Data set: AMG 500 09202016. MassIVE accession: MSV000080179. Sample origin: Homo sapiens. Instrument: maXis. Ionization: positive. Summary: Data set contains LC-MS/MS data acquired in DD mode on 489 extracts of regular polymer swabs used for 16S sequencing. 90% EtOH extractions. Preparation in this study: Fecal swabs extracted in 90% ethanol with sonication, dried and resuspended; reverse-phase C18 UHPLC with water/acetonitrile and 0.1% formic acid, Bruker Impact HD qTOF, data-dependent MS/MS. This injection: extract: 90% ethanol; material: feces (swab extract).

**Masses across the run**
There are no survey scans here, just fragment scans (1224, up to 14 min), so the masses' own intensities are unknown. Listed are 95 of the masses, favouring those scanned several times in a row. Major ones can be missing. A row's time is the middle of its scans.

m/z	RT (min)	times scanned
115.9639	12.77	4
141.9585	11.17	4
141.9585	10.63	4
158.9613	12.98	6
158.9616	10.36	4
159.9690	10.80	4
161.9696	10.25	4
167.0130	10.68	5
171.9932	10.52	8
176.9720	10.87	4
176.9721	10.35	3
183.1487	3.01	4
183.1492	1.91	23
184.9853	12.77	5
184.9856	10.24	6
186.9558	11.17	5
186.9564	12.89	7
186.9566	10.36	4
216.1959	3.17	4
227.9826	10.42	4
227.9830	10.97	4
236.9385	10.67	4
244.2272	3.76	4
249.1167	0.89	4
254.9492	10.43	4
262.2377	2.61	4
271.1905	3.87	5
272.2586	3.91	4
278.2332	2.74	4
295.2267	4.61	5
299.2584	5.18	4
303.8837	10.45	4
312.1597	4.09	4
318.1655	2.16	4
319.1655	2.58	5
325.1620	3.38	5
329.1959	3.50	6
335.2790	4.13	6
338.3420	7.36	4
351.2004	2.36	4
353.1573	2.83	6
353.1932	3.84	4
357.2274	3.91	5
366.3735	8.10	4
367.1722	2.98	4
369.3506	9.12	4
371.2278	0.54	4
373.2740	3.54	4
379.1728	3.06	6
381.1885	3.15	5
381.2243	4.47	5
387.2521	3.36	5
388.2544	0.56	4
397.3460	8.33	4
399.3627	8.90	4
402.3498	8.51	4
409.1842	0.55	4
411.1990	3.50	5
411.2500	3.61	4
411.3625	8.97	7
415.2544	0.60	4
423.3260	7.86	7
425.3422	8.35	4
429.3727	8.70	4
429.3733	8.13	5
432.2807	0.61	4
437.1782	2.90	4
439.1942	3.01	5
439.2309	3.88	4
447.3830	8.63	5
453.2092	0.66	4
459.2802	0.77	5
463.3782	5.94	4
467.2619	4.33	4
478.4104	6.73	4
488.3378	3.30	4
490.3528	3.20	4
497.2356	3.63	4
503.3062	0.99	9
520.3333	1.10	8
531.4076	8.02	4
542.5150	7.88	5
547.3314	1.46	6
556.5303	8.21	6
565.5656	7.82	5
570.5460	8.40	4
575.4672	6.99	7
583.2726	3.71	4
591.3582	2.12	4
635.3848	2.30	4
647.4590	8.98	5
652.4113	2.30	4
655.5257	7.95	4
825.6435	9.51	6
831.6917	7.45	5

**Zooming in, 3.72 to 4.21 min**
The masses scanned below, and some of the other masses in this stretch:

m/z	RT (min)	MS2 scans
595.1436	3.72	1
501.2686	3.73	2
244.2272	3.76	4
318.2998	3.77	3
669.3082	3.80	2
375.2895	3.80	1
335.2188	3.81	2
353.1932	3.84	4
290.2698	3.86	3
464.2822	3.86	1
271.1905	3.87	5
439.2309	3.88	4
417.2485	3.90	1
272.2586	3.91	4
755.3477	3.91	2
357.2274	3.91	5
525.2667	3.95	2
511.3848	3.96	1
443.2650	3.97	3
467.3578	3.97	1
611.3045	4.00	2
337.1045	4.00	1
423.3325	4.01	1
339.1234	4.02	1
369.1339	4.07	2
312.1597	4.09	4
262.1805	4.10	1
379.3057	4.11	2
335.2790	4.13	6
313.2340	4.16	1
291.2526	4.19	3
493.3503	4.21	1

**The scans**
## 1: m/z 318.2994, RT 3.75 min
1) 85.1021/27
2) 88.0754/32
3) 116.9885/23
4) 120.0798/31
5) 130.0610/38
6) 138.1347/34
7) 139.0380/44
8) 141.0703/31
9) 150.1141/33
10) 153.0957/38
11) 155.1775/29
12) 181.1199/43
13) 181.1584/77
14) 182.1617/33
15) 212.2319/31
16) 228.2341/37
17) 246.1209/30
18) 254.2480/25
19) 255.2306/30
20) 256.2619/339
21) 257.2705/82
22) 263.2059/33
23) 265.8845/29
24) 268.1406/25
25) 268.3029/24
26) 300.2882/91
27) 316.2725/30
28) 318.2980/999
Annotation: Best ion formula, uncertain: C18H40NO3+.
Fragment ions:
- 318.2980 = C18H40NO3+ (precursor)
- 300.2882 = C18H38NO2+ (H2O lost)
- 256.2619 = C16H34NO+ (C2H6O2 lost)
- 255.2306 = C16H31O2+
- 254.2480 = C16H32NO+
- 88.0754 = C4H10NO+

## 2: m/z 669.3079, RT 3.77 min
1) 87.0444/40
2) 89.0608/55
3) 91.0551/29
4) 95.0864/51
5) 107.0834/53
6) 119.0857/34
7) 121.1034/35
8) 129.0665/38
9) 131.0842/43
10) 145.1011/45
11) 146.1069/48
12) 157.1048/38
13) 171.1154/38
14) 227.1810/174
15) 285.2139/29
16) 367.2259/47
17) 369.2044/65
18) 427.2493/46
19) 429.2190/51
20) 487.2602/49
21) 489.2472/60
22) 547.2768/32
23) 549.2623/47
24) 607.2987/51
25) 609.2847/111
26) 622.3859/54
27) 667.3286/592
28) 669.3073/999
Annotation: Best ion formula, uncertain: C31H50NaO14+. A better scan would help confirm this.

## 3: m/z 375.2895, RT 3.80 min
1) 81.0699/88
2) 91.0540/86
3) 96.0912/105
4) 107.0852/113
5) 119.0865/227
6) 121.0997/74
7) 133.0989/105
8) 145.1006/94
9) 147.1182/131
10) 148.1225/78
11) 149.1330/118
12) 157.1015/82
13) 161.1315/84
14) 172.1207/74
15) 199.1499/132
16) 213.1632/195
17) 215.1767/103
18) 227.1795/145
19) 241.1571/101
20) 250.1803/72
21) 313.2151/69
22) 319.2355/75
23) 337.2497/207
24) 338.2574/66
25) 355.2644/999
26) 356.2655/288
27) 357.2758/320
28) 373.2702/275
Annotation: The ion is C24H39O3+.

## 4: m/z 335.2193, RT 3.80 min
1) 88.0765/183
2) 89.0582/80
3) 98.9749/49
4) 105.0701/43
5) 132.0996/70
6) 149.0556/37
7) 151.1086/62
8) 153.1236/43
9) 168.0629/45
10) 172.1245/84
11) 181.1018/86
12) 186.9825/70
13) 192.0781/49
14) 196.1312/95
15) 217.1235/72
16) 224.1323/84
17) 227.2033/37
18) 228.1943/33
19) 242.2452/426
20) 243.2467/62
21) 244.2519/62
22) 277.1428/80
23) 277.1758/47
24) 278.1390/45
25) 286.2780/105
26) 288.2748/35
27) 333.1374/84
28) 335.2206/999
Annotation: Best ion formula, uncertain: C18H32NaO4+. A better scan would help confirm this.

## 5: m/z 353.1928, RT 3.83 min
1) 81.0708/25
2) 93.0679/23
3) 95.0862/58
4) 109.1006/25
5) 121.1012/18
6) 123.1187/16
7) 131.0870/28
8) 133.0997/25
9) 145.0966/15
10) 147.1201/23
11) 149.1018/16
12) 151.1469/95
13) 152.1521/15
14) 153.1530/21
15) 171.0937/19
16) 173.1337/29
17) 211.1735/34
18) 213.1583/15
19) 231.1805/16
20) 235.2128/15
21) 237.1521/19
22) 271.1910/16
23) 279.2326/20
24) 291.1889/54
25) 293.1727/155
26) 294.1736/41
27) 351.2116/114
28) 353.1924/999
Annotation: Best ion formula, uncertain: C17H30NaO6+. A better scan would help confirm this.

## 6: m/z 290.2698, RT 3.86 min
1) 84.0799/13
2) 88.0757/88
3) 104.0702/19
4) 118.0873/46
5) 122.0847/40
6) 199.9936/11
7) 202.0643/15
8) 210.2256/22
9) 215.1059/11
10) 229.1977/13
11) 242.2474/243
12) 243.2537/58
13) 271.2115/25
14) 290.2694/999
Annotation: Best ion formula, uncertain: C16H36NO3+. A better scan would help confirm this.
Fragment ions:
- 290.2694 = C16H36NO3+ (precursor)
- 242.2474 = C15H32NO+ (CH4O2 lost)
- 104.0702 = C4H10NO2+
- 88.0757 = C4H10NO+
- 84.0799 = C5H10N+

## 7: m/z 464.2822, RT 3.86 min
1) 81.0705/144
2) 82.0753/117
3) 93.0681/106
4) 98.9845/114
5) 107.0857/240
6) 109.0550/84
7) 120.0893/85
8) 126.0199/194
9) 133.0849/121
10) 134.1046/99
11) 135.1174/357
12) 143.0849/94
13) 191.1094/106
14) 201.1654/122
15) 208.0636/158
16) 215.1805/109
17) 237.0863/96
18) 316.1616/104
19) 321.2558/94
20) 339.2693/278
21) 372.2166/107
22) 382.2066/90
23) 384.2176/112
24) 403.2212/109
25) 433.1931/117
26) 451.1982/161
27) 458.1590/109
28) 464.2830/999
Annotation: The ion is C26H42NO4S+.

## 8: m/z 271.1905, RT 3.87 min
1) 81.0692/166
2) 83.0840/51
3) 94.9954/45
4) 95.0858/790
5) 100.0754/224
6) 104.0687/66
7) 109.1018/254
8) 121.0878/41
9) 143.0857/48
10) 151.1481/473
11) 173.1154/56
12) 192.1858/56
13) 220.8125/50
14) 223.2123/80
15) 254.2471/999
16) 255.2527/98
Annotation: Ion C15H27O4+, likely [M+H]+ of C15H26O4; structure open. A better scan would help confirm this.
Fragment ions:
- 151.1481 = C11H19+
- 143.0857 = C11H11+
- 109.1018 = C8H13+
- 95.0858 = C7H11+
- 81.0692 = C6H9+

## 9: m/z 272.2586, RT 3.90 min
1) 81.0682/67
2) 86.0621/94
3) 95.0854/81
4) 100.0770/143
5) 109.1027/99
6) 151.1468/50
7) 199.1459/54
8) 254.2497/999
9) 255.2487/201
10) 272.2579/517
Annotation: The ion is C16H34NO2+. A better scan would help confirm this.

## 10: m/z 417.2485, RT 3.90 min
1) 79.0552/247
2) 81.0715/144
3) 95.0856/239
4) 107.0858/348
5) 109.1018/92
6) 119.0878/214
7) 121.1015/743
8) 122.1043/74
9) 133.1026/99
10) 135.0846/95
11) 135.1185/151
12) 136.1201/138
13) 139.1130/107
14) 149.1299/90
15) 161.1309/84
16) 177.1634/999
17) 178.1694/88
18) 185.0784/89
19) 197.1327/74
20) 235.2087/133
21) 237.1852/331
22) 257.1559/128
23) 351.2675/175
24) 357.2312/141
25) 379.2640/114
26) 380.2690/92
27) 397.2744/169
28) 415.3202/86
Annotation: Best ion formula, uncertain: C21H37O8+. Another ion of the same compound would help confirm this.
Fragment ions:
- 237.1852 = C15H25O2+
- 197.1327 = C15H17+
- 177.1634 = C13H21+
- 121.1015 = C9H13+
- 109.1018 = C8H13+
- 107.0858 = C8H11+
- 95.0856 = C7H11+

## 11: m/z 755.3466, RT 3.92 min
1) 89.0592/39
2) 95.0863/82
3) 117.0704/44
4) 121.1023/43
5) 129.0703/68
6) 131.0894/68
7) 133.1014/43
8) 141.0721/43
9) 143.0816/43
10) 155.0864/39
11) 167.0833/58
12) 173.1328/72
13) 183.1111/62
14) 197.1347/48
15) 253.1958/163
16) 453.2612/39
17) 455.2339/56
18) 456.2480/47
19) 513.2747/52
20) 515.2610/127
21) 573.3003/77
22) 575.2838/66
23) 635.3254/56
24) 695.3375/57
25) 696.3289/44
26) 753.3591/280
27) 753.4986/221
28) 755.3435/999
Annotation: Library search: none. Formula: undetermined. Mass differences fit C6H12O6 to 575.2838. Low-mass fragments fit 173.1328 C13H17+, 143.0816 C6H11N2O2+, 133.1014 C10H13+, 129.0703 C10H9+, 89.0592 C4H9O2+.

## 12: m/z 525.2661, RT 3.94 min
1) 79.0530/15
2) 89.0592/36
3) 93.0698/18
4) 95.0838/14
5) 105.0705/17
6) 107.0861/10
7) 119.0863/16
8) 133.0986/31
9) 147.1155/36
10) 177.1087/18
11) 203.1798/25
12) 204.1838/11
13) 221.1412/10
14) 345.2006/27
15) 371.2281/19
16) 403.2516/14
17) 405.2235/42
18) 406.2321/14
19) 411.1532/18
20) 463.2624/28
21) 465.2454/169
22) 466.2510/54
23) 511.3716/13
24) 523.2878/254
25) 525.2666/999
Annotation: Best ion formula, uncertain: C25H42NaO10+. A better scan would help confirm this.

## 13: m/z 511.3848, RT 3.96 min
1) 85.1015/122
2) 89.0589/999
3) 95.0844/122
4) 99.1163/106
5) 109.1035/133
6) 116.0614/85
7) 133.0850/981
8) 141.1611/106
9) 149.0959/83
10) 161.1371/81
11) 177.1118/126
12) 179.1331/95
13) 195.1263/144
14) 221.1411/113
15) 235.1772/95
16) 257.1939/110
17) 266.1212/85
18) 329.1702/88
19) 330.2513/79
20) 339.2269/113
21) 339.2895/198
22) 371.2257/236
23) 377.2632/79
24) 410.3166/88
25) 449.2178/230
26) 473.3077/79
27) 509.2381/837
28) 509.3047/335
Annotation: Tentatively CCCCCCCCCCOCCOCCOCCOCCOCCOCCOCCOCCO or a related isomer (C26H54O9, [M+H]+). Class: Organooxygen compounds. A better scan would help confirm this.
Fragment ions:
- 371.2257 = C16H35O9+
- 177.1118 = C8H17O4+
- 149.0959 = C10H13O+
- 133.0850 = C6H13O3+
- 99.1163 = C7H15+
- 95.0844 = C7H11+
- 89.0589 = C4H9O2+
- 85.1015 = C6H13+

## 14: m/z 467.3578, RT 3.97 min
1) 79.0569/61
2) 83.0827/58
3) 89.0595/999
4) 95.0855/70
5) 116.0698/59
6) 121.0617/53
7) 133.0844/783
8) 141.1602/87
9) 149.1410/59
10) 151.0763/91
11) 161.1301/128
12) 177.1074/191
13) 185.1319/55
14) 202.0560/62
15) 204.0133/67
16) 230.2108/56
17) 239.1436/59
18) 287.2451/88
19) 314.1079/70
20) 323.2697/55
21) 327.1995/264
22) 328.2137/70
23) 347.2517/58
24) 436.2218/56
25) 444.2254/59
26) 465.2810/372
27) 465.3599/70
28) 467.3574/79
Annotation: Best ion formula, uncertain: C24H51O8+.

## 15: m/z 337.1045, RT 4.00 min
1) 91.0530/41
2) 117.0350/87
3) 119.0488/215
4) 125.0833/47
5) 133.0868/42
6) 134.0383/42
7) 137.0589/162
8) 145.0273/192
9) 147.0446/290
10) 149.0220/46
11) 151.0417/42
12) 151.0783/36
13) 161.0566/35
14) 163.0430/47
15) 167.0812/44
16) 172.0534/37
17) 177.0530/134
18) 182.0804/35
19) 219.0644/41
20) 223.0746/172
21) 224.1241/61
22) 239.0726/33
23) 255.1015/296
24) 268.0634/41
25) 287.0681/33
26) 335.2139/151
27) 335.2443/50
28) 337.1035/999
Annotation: Ion C18H18NaO5+, likely [M+Na]+ of C18H18O5; structure open.
Fragment ions:
- 337.1035 = C18H18NaO5+ (precursor)
- 255.1015 = C16H15O3+ (C2H3NaO2 lost)
- 223.0746 = C15H11O2+
- 219.0644 = C12H11O4+
- 161.0566 = C8H10NaO2+
- 147.0446 = C9H7O2+
- 145.0273 = C9H5O2+
- 137.0589 = C8H9O2+
- 119.0488 = C8H7O+

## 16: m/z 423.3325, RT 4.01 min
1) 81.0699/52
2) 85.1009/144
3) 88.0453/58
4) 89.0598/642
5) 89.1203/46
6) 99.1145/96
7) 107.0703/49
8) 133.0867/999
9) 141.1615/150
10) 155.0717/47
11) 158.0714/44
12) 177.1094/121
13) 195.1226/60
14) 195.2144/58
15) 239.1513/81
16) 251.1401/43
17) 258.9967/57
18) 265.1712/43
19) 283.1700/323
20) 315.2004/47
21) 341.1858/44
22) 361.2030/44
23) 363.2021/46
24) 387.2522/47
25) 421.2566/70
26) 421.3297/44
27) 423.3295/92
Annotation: Best ion formula, uncertain: C22H47O7+. A better scan would help confirm this.

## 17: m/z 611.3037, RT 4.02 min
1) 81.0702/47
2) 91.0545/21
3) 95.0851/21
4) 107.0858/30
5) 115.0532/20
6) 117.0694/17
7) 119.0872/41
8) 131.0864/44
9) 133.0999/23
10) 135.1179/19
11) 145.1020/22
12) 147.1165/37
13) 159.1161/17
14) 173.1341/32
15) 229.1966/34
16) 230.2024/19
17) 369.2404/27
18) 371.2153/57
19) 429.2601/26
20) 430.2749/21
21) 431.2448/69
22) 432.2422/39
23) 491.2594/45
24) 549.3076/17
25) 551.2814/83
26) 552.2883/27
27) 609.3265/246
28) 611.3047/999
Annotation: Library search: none. Formula: undetermined. Mass differences fit C2H4O2 to 551.2814. Low-mass fragments fit 159.1161 C12H15+, 147.1165 C11H15+, 117.0694 C9H9+, 107.0858 C8H11+, 95.0851 C7H11+, 91.0545 C7H7+, 81.0702 C6H9+.

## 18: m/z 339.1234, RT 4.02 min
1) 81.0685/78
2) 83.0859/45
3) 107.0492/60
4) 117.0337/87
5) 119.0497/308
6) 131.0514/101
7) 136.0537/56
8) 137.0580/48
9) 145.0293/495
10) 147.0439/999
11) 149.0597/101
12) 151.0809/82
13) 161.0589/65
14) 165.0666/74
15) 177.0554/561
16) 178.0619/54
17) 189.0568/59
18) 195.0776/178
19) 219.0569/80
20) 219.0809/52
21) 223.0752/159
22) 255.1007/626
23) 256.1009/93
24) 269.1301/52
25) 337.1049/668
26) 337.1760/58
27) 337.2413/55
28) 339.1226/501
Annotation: [M+H]+ of C20H18O5, probably Demethoxycurcumin, COc1cc(C=CC(=O)CC(=O)C=Cc2ccc(O)cc2)ccc1O. Class: Diarylheptanoids. A better scan would help confirm this.
Fragment ions:
- 339.1226 = C20H19O5+ (precursor)
- 255.1007 = C16H15O3+ (C4H4O2 lost)
- 223.0752 = C15H11O2+
- 219.0809 = C16H11O+
- 161.0589 = C10H9O2+ (*CC(=O)C=Cc1ccc(O)cc1)
- 149.0597 = C9H9O2+
- 147.0439 = C9H7O2+ coumaroyl acylium
- 119.0497 = C8H7O+ (*C=Cc1ccc(O)cc1)
- 117.0337 = C8H5O+
- 107.0492 = C7H7O+
- 83.0859 = C6H11+
Structure candidates for C20H18O5 [M+H]+, most likely first:
- Demethoxycurcumin, COc1cc(C=CC(=O)CC(=O)C=Cc2ccc(O)cc2)ccc1O (0.85)
- something else (0.15)

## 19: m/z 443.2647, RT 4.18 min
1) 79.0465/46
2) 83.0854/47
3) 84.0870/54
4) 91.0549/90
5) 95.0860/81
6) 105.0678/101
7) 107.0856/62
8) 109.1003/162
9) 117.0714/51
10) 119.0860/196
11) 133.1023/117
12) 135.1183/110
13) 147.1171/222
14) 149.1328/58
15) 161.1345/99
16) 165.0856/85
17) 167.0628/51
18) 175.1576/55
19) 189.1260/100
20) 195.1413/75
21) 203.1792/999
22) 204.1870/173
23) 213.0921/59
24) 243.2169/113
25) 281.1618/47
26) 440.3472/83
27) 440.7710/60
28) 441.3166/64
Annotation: Best ion formula, uncertain: C23H39O8+.
Fragment ions:
- 204.1870 = C15H24+•
- 203.1792 = C15H23+
- 149.1328 = C11H17+
- 147.1171 = C11H15+
- 119.0860 = C9H11+
- 109.1003 = C8H13+
- 107.0856 = C8H11+
- 95.0860 = C7H11+
- 91.0549 = C7H7+
- 83.0854 = C6H11+

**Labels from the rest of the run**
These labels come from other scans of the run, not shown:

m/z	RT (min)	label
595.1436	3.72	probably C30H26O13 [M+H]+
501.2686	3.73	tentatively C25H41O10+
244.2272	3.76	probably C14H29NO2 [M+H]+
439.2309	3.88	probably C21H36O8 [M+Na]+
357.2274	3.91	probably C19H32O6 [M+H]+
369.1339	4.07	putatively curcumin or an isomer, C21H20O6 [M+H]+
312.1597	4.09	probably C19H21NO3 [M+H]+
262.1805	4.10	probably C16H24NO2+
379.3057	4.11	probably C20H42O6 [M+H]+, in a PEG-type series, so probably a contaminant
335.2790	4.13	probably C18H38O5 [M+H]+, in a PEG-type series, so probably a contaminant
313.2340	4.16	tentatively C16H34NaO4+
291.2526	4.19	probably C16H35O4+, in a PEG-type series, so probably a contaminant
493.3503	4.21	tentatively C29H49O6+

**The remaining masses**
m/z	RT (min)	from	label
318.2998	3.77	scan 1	tentatively C18H40NO3+
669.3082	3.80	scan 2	tentatively C31H50NaO14+
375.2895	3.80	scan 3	probably C24H39O3+
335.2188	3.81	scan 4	tentatively C18H32NaO4+
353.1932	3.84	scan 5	tentatively C17H30NaO6+
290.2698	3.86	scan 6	tentatively C16H36NO3+
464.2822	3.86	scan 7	probably C26H42NO4S+
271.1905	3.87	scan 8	probably C15H26O4 [M+H]+
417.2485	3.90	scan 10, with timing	probably [M+H]+ of the molecule that gives 439.2309 (C21H36O8)
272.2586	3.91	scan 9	probably C16H34NO2+
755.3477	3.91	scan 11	no label
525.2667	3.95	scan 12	tentatively C25H42NaO10+
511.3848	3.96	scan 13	tentatively CCCCCCCCCCOCCOCCOCCOCCOCCOCCOCCOCCO or an isomer, C26H54O9 [M+H]+, usually a lab contaminant
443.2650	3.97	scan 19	tentatively C23H39O8+
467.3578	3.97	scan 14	tentatively C24H51O8+, in a PEG-type series, so probably a contaminant
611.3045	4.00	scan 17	no label
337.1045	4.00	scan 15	probably C18H18O5 [M+Na]+
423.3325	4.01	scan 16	tentatively C22H47O7+, in a PEG-type series, so probably a contaminant
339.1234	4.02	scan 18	likely Demethoxycurcumin, C20H18O5 [M+H]+

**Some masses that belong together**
- At 3.88 min, 2 masses probably come from one molecule, C21H36O8: 439.2309 [M+Na]+ and 417.2485 [M+H]+.